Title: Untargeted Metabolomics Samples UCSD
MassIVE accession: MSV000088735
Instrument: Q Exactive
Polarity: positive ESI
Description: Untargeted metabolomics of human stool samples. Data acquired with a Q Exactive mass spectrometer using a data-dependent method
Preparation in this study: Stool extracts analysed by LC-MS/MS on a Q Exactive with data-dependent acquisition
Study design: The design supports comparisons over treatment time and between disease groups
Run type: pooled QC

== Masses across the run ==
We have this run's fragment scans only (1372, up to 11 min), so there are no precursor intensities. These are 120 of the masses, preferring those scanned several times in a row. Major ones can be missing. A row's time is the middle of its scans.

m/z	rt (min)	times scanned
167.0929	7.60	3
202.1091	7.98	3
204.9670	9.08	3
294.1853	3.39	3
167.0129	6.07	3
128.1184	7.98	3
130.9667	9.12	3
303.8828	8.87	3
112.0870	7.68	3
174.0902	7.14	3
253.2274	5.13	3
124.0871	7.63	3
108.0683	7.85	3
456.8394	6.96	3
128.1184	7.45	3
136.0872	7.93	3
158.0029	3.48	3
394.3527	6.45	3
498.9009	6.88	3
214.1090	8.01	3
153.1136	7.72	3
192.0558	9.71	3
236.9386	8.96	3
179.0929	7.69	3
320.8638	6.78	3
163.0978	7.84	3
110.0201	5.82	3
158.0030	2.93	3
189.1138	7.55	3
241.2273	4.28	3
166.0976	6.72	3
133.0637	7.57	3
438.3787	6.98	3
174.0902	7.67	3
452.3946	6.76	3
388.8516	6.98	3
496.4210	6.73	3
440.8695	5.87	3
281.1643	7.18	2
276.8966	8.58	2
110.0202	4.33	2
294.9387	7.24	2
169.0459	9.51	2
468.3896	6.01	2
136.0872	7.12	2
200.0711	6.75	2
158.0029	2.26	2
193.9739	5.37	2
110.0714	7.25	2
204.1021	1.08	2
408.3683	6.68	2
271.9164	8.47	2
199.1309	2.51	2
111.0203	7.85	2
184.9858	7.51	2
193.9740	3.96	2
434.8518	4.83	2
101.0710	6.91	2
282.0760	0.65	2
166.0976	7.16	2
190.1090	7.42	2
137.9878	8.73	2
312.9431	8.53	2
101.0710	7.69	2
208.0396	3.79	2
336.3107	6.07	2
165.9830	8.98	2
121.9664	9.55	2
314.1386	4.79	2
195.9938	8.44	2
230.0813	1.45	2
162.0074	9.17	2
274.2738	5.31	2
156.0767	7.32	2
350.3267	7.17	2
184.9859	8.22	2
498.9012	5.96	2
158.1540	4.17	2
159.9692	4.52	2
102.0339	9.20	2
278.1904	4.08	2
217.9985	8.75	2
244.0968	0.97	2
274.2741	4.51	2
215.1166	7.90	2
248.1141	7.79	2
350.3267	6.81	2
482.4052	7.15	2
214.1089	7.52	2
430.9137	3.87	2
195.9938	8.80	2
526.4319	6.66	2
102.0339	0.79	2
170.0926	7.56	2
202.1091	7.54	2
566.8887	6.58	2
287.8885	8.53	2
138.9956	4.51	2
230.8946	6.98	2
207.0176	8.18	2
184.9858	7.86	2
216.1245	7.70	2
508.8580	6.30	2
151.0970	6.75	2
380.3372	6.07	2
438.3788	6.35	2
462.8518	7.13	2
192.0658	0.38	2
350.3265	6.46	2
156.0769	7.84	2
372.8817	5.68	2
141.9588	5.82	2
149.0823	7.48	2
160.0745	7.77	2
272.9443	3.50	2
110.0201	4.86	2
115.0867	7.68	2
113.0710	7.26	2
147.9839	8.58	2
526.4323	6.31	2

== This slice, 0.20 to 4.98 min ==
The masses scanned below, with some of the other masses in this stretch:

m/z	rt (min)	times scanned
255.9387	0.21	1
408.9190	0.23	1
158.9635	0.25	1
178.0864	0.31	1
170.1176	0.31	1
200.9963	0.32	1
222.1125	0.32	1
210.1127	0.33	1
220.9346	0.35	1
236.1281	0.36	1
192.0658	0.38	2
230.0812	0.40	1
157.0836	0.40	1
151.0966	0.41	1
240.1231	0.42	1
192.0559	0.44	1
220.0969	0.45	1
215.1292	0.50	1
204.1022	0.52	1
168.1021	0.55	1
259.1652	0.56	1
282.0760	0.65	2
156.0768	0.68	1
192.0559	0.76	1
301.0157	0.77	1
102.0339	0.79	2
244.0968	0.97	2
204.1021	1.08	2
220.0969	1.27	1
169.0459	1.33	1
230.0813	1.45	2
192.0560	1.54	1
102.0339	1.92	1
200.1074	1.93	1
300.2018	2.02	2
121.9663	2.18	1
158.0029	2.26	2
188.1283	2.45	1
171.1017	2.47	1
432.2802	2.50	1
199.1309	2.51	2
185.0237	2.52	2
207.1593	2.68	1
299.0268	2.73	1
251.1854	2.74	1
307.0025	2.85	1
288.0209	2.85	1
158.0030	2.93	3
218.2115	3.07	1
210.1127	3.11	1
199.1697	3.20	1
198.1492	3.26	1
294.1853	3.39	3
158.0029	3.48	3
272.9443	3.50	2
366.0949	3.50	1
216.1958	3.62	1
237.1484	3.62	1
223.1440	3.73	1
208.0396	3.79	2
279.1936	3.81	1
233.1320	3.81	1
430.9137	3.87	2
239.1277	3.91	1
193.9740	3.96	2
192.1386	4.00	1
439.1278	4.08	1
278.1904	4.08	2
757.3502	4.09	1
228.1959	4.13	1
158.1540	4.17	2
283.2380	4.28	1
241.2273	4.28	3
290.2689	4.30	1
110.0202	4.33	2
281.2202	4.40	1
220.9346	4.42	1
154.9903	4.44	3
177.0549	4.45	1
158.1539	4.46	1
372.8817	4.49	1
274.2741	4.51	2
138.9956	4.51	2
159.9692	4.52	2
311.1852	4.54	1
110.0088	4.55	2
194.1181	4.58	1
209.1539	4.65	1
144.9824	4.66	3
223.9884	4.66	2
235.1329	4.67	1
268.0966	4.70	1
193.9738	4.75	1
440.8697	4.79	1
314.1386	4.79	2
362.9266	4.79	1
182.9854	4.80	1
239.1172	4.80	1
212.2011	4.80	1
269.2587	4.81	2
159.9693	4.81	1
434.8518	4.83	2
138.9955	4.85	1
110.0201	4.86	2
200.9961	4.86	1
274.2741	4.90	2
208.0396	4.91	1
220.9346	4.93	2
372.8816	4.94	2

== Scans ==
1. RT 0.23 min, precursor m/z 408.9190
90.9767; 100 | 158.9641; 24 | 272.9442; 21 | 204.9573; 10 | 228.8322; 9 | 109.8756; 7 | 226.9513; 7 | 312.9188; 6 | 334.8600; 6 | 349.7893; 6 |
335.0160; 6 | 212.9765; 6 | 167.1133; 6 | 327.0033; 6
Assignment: Reads as inorganic or metal-containing ion. Estimated probability 0.80.

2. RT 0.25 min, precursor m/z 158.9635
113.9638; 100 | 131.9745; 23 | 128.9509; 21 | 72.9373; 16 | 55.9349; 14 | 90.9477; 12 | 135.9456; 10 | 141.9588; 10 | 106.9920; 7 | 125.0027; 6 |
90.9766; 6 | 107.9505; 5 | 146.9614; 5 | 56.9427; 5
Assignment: Reads as salt cluster ion. Estimated probability 0.80.

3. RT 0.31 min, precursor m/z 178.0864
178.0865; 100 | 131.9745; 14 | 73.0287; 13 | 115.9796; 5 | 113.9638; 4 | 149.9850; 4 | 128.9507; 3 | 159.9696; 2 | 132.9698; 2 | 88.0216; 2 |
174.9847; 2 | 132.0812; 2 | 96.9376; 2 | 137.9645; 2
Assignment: Composition C10H12NO2+; not identified further. Another ion of the same compound would help confirm this.

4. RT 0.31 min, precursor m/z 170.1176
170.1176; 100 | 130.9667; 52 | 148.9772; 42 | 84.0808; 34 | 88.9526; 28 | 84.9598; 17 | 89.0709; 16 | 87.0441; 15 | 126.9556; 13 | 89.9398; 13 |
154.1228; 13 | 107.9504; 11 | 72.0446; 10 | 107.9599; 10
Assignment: Ion formula probably C9H16NO2+. Some main peaks are unassigned, so the spectrum may be mixed.

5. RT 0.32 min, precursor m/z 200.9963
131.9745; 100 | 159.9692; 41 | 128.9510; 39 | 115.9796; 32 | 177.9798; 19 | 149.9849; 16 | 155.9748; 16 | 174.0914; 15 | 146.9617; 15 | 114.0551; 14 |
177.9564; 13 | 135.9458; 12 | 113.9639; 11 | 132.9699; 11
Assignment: Reads as inorganic or metal-containing ion. Estimated probability 0.80.

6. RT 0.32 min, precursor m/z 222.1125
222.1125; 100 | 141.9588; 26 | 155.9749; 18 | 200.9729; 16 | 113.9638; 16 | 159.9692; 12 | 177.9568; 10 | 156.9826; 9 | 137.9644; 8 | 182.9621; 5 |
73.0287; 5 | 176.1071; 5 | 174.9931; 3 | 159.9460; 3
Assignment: Ion formula probably C12H16NO3+.

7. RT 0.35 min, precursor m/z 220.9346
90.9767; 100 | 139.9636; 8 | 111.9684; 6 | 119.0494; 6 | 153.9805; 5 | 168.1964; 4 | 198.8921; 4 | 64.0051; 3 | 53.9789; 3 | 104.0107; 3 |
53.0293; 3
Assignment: Reads as inorganic or metal-containing ion. Estimated probability 0.80.

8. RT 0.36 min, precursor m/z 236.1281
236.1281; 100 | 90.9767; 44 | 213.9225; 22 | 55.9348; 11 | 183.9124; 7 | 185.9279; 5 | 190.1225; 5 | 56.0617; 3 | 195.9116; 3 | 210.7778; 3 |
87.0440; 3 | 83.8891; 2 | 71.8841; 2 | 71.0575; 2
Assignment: Ion formula probably C13H18NO3+. Possibly formed in the source.

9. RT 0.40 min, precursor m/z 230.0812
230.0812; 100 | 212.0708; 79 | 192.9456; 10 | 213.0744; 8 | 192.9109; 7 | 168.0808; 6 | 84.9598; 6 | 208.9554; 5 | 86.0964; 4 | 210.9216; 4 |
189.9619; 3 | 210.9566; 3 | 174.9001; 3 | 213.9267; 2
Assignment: Ion formula probably C13H12NO3+. The call may need more than this one scan. Estimated probability 0.84.
Peak assignments:
168.0808 C12H10N+ loss of CH2O3
212.0708 C13H10NO2+ loss of H2O
230.0812 C13H12NO3+ precursor

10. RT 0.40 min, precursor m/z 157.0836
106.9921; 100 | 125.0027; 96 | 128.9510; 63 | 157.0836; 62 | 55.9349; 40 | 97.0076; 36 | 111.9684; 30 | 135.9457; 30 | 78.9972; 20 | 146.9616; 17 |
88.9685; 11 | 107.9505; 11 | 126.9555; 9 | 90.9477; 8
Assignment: Composition C6H14NaO3+; not identified further. Another ion of the same compound would help confirm this. Some main peaks are unassigned, so the spectrum may be mixed.

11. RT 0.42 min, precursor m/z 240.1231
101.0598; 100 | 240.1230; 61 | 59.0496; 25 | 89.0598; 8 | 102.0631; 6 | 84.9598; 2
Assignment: Ion formula probably C12H18NO4+. Estimated probability 0.61.
Peak assignments:
59.0496 C3H7O+
89.0598 C4H9O2+
101.0598 C5H9O2+
240.1230 C12H18NO4+ precursor

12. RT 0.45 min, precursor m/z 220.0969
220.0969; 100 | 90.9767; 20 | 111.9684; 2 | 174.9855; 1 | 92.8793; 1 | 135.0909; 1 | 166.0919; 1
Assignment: Ion formula probably C12H14NO3+. Another ion of the same compound would help confirm this.

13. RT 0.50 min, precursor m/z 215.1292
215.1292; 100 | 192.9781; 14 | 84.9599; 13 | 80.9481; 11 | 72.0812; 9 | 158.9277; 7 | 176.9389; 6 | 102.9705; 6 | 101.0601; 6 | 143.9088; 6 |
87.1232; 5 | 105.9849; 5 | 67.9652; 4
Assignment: Reads as inorganic or metal-containing ion. This scan alone may not settle the call. Estimated probability 0.78.

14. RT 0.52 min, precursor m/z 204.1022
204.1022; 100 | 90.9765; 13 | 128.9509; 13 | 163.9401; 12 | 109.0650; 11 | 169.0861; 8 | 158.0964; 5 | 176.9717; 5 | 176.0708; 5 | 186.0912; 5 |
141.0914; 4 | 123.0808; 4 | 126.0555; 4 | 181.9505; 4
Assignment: Ion formula probably C12H14NO2+. Another ion of the same compound would help confirm this.

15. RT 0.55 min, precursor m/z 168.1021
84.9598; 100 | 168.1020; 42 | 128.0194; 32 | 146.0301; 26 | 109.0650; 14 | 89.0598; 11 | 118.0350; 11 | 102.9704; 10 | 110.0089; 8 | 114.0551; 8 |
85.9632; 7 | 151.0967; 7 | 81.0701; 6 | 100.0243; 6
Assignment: Ion formula probably C9H14NO2+. Some main peaks are unassigned, so the spectrum may be mixed.

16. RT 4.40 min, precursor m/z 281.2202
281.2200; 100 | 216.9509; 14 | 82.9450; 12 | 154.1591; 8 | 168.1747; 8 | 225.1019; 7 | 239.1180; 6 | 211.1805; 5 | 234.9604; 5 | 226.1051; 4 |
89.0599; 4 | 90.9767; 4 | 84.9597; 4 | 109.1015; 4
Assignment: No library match. Formula: undetermined.

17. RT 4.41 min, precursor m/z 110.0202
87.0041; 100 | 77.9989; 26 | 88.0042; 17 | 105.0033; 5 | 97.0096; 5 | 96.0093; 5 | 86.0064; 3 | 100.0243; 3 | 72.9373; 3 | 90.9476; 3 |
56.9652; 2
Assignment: Reads as inorganic or metal-containing ion. Estimated probability 0.91.

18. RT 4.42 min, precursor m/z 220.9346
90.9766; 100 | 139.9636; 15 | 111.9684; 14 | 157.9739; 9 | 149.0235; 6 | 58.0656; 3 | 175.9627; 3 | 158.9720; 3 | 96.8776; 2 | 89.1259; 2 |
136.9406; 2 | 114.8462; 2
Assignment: Reads as inorganic or metal-containing ion. Estimated probability 0.80.

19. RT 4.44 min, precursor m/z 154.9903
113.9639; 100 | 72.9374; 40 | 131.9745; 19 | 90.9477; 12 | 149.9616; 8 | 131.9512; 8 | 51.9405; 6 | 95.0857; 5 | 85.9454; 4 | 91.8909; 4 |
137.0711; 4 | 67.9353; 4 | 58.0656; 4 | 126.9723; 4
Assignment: Reads as inorganic or metal-containing ion. Estimated probability 0.80.

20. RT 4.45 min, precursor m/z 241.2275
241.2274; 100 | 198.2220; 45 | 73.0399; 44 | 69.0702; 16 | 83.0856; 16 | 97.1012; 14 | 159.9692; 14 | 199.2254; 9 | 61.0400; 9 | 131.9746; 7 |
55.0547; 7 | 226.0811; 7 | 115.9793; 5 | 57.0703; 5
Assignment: C14H29N2O+; most likely C14H28N2O as [M+H]+. No structure assigned. Estimated probability 0.90.
Peak assignments:
55.0547 C4H7+
57.0703 C4H9+
69.0702 C5H9+
73.0399 C2H5N2O+
83.0856 C6H11+
97.1012 C7H13+
198.2220 C13H28N+ loss of HNCO
241.2274 C14H29N2O+ precursor
Structure candidates for C14H28N2O [M+H]+, most likely first:
5,5-dipentyl-1,3-diazinan-2-one, CCCCCC1(CCCCC)CNC(=O)NC1: 8%
4-undecylimidazolidin-2-one, CCCCCCCCCCCC1CNC(=O)N1: 8%
something else: 84%

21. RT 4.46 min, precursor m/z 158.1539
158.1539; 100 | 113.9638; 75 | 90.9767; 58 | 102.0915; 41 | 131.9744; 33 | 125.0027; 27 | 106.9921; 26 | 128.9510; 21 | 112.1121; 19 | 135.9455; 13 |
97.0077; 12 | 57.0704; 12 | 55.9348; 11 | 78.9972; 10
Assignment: Composition C9H20NO+; not identified further. This scan alone may not settle the call. Some main peaks are unassigned, so the spectrum may be mixed.

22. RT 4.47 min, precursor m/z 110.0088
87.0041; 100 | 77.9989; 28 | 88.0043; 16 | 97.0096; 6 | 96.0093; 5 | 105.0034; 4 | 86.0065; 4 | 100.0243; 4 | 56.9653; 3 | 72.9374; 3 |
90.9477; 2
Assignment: Likely magnesium adduct ion: MgC3H4NO2+. Estimated probability 0.94.

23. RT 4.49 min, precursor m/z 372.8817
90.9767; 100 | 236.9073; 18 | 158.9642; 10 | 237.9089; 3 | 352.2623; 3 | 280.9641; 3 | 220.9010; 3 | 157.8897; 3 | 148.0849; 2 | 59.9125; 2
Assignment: Reads as inorganic or metal-containing ion. Estimated probability 0.80.

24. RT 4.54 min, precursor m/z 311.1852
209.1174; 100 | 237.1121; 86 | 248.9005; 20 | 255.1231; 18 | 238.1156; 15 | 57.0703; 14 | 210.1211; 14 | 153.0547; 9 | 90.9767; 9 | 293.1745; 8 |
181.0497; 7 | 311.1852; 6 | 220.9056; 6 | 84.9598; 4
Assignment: C17H27O5+; most likely C17H26O5 as [M+H]+. No structure assigned. Estimated probability 0.80.
Peak assignments:
57.0703 C4H9+
153.0547 C8H9O3+
181.0497 C9H9O4+
209.1174 C12H17O3+
237.1121 C13H17O4+ loss of C4H10O
255.1231 C13H19O5+ loss of C4H8
293.1745 C17H25O4+ loss of H2O
311.1852 C17H27O5+ precursor

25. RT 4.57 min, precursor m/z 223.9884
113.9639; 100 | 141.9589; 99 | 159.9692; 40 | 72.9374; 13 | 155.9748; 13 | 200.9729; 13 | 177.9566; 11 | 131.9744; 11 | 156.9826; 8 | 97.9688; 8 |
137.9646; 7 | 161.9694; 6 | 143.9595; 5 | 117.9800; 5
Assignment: Reads as inorganic or metal-containing ion. Estimated probability 0.80.

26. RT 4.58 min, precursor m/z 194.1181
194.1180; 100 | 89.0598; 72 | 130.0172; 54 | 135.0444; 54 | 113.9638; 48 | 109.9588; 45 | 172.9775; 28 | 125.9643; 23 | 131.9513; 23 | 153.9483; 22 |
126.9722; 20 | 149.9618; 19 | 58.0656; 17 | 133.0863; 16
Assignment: Ion formula probably C11H16NO2+. The call may need more than this one scan. Some main peaks are unassigned, so the spectrum may be mixed.

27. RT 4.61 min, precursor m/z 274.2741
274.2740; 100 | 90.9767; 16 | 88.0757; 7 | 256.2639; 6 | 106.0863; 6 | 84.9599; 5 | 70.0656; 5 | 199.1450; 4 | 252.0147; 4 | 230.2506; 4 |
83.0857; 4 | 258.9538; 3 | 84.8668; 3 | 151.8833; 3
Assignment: Composition C16H36NO2+; not identified further.

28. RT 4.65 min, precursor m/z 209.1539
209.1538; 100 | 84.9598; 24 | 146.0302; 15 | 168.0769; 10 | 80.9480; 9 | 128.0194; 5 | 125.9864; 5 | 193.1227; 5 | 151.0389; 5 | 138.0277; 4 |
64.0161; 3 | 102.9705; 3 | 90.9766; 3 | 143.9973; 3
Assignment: Ion formula probably C13H21O2+. The call may need more than this one scan.

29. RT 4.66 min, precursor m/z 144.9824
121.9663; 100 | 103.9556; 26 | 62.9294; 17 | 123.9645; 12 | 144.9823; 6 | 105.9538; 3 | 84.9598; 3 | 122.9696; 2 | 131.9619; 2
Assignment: Reads as inorganic or metal-containing ion. Estimated probability 0.80.

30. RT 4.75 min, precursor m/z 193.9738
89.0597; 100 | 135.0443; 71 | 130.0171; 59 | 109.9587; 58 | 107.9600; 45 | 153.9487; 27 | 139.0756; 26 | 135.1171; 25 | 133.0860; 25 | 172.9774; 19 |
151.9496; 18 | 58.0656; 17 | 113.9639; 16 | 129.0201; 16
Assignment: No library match. Formula: undetermined.

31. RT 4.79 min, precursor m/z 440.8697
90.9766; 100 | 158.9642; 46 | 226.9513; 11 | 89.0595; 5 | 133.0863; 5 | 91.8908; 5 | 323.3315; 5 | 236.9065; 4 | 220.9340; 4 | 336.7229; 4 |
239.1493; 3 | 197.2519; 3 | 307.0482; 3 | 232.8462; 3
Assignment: Reads as inorganic or metal-containing ion. Estimated probability 0.80.

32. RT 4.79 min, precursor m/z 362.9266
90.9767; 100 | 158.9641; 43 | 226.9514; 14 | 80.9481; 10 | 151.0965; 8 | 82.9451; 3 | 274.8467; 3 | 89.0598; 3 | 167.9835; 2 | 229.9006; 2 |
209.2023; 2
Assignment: Reads as salt cluster ion. Estimated probability 0.94.

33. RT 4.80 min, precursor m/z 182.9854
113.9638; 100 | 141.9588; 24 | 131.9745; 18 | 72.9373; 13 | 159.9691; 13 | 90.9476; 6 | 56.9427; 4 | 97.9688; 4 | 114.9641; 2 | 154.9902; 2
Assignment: Reads as inorganic or metal-containing ion. Estimated probability 0.80.

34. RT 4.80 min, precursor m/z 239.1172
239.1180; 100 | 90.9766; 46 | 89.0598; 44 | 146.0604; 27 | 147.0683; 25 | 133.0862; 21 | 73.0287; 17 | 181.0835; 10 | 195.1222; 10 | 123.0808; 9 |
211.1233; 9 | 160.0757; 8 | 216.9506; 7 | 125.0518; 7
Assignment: Ion formula probably C15H15N2O+. The call may need more than this one scan.

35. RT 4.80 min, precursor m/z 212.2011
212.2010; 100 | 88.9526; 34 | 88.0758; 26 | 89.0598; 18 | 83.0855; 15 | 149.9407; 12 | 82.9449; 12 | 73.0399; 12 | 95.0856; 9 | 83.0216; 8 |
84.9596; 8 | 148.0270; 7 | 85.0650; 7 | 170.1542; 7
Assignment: C13H26NO+; most likely C13H25NO as [M+H]+. No structure assigned.

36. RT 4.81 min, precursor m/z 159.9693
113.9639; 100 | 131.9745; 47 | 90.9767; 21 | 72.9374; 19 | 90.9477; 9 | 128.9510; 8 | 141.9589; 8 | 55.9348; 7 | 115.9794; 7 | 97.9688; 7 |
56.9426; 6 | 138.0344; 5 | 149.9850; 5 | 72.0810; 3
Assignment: Reads as inorganic or metal-containing ion. Estimated probability 0.80.

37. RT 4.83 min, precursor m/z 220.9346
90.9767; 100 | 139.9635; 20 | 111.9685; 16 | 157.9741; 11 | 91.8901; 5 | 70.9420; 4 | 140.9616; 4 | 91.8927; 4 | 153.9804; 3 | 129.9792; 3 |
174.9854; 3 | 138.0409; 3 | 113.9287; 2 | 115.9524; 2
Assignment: Reads as inorganic or metal-containing ion. Estimated probability 0.80.

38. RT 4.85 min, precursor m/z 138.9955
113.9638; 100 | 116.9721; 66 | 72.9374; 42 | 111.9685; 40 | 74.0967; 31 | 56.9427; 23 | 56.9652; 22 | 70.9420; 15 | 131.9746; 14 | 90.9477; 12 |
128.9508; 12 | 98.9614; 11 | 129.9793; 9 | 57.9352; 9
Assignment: Reads as inorganic or metal-containing ion. Estimated probability 0.80.

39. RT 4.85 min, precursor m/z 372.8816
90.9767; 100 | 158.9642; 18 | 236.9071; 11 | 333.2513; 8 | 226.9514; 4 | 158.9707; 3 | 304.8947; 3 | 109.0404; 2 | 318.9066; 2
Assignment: Reads as inorganic or metal-containing ion. Estimated probability 0.80.

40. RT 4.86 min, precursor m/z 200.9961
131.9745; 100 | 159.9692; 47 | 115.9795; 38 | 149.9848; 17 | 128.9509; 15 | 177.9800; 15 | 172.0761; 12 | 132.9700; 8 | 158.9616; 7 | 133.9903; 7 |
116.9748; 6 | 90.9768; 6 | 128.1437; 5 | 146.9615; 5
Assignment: Reads as inorganic or metal-containing ion. Estimated probability 0.80.

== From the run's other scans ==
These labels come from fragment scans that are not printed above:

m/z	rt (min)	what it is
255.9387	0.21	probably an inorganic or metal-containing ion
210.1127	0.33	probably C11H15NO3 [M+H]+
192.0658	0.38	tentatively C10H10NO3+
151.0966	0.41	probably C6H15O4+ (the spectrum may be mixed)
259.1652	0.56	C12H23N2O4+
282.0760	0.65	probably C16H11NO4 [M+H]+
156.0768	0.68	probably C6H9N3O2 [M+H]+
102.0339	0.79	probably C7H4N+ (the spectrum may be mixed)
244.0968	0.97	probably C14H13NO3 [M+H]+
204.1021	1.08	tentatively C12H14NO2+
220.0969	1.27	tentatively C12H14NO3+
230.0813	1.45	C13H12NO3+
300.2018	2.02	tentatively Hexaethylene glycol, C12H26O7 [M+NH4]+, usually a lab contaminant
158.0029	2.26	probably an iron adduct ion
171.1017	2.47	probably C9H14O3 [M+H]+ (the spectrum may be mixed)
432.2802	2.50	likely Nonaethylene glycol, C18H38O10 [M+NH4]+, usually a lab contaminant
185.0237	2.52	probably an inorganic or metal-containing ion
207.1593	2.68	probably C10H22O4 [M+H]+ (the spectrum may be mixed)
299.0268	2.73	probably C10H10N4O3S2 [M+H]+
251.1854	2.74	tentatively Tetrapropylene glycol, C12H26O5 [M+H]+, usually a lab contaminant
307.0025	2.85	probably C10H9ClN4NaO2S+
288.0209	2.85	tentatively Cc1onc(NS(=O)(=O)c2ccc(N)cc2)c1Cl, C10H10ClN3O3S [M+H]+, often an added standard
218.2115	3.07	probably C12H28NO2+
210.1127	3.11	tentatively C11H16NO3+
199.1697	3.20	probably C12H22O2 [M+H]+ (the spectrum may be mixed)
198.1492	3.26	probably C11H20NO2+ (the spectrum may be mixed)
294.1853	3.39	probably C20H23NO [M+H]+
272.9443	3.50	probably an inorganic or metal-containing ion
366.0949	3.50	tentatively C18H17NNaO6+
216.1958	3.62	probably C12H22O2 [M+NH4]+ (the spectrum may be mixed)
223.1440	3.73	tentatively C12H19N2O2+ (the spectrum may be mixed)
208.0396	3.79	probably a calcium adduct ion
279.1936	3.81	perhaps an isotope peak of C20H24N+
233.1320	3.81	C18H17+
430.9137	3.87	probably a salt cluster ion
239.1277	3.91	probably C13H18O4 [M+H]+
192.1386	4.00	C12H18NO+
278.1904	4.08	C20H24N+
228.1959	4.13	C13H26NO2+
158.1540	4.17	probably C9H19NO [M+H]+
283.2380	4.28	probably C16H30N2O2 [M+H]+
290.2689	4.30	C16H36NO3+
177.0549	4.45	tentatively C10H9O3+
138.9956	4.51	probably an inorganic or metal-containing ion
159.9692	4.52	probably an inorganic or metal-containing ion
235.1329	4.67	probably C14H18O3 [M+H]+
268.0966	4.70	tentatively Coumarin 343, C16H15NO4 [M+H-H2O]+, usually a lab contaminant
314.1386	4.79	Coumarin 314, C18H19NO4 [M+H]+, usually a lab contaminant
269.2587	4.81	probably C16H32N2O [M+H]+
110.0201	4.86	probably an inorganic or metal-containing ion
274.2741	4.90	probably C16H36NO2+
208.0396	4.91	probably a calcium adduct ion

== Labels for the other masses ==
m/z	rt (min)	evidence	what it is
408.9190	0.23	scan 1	probably an inorganic or metal-containing ion
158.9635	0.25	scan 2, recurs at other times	probably a salt cluster ion (perhaps background, or a peak's tail)
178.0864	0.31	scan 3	probably C10H12NO2+
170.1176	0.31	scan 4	tentatively C9H16NO2+ (the spectrum may be mixed)
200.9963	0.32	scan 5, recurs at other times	probably an inorganic or metal-containing ion (perhaps background, or a peak's tail)
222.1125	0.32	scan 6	tentatively C12H16NO3+
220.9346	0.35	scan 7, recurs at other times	probably an inorganic or metal-containing ion (perhaps background, or a peak's tail)
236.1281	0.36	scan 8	tentatively C13H18NO3+
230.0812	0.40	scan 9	tentatively C13H12NO3+
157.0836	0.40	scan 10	probably C6H14NaO3+ (the spectrum may be mixed)
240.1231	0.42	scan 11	tentatively C12H18NO4+
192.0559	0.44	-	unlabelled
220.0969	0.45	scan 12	tentatively C12H14NO3+
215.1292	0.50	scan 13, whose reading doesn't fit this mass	unlabelled
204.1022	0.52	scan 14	tentatively C12H14NO2+
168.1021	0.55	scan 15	tentatively C9H14NO2+ (the spectrum may be mixed)
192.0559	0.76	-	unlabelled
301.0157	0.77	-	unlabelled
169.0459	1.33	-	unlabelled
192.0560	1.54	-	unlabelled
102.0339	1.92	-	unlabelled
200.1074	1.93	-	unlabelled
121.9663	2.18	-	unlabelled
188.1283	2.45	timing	probably [M+NH4]+ of the molecule that gives 171.1017 (C9H14O3)
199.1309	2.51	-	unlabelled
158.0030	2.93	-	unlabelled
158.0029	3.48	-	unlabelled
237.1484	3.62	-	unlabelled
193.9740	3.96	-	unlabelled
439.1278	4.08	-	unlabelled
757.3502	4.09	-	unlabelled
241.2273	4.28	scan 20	probably C14H28N2O [M+H]+
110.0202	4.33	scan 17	probably an inorganic or metal-containing ion
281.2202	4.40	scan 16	unlabelled
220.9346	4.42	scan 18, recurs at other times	probably an inorganic or metal-containing ion (perhaps background, or a peak's tail)
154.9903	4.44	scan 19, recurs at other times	probably an inorganic or metal-containing ion (perhaps background, or a peak's tail)
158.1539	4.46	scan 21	probably C9H20NO+ (the spectrum may be mixed)
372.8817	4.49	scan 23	probably an inorganic or metal-containing ion
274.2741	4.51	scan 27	probably C16H36NO2+
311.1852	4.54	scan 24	probably C17H26O5 [M+H]+
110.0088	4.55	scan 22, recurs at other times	probably a magnesium adduct ion (perhaps background, or a peak's tail)
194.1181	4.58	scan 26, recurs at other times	tentatively C11H16NO2+ (the spectrum may be mixed) (perhaps background, or a peak's tail)
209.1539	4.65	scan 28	tentatively C13H21O2+
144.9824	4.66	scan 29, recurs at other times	probably an inorganic or metal-containing ion (perhaps background, or a peak's tail)
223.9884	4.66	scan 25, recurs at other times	probably an inorganic or metal-containing ion (perhaps background, or a peak's tail)
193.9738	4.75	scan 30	unlabelled
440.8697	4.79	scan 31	probably an inorganic or metal-containing ion
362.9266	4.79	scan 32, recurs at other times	probably a salt cluster ion (perhaps background, or a peak's tail)
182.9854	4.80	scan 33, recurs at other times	probably an inorganic or metal-containing ion (perhaps background, or a peak's tail)
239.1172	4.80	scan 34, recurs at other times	tentatively C15H15N2O+ (perhaps background, or a peak's tail)
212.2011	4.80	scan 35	probably C13H25NO [M+H]+
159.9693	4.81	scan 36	probably an inorganic or metal-containing ion
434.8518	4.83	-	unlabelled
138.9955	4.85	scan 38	probably an inorganic or metal-containing ion
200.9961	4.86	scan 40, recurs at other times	probably an inorganic or metal-containing ion (perhaps background, or a peak's tail)
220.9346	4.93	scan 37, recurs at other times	probably an inorganic or metal-containing ion (perhaps background, or a peak's tail)
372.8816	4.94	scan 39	probably an inorganic or metal-containing ion

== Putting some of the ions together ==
- At 2.47 min, 2 masses probably come from one molecule, C9H14O3: 171.1017 [M+H]+ and 188.1283 [M+NH4]+.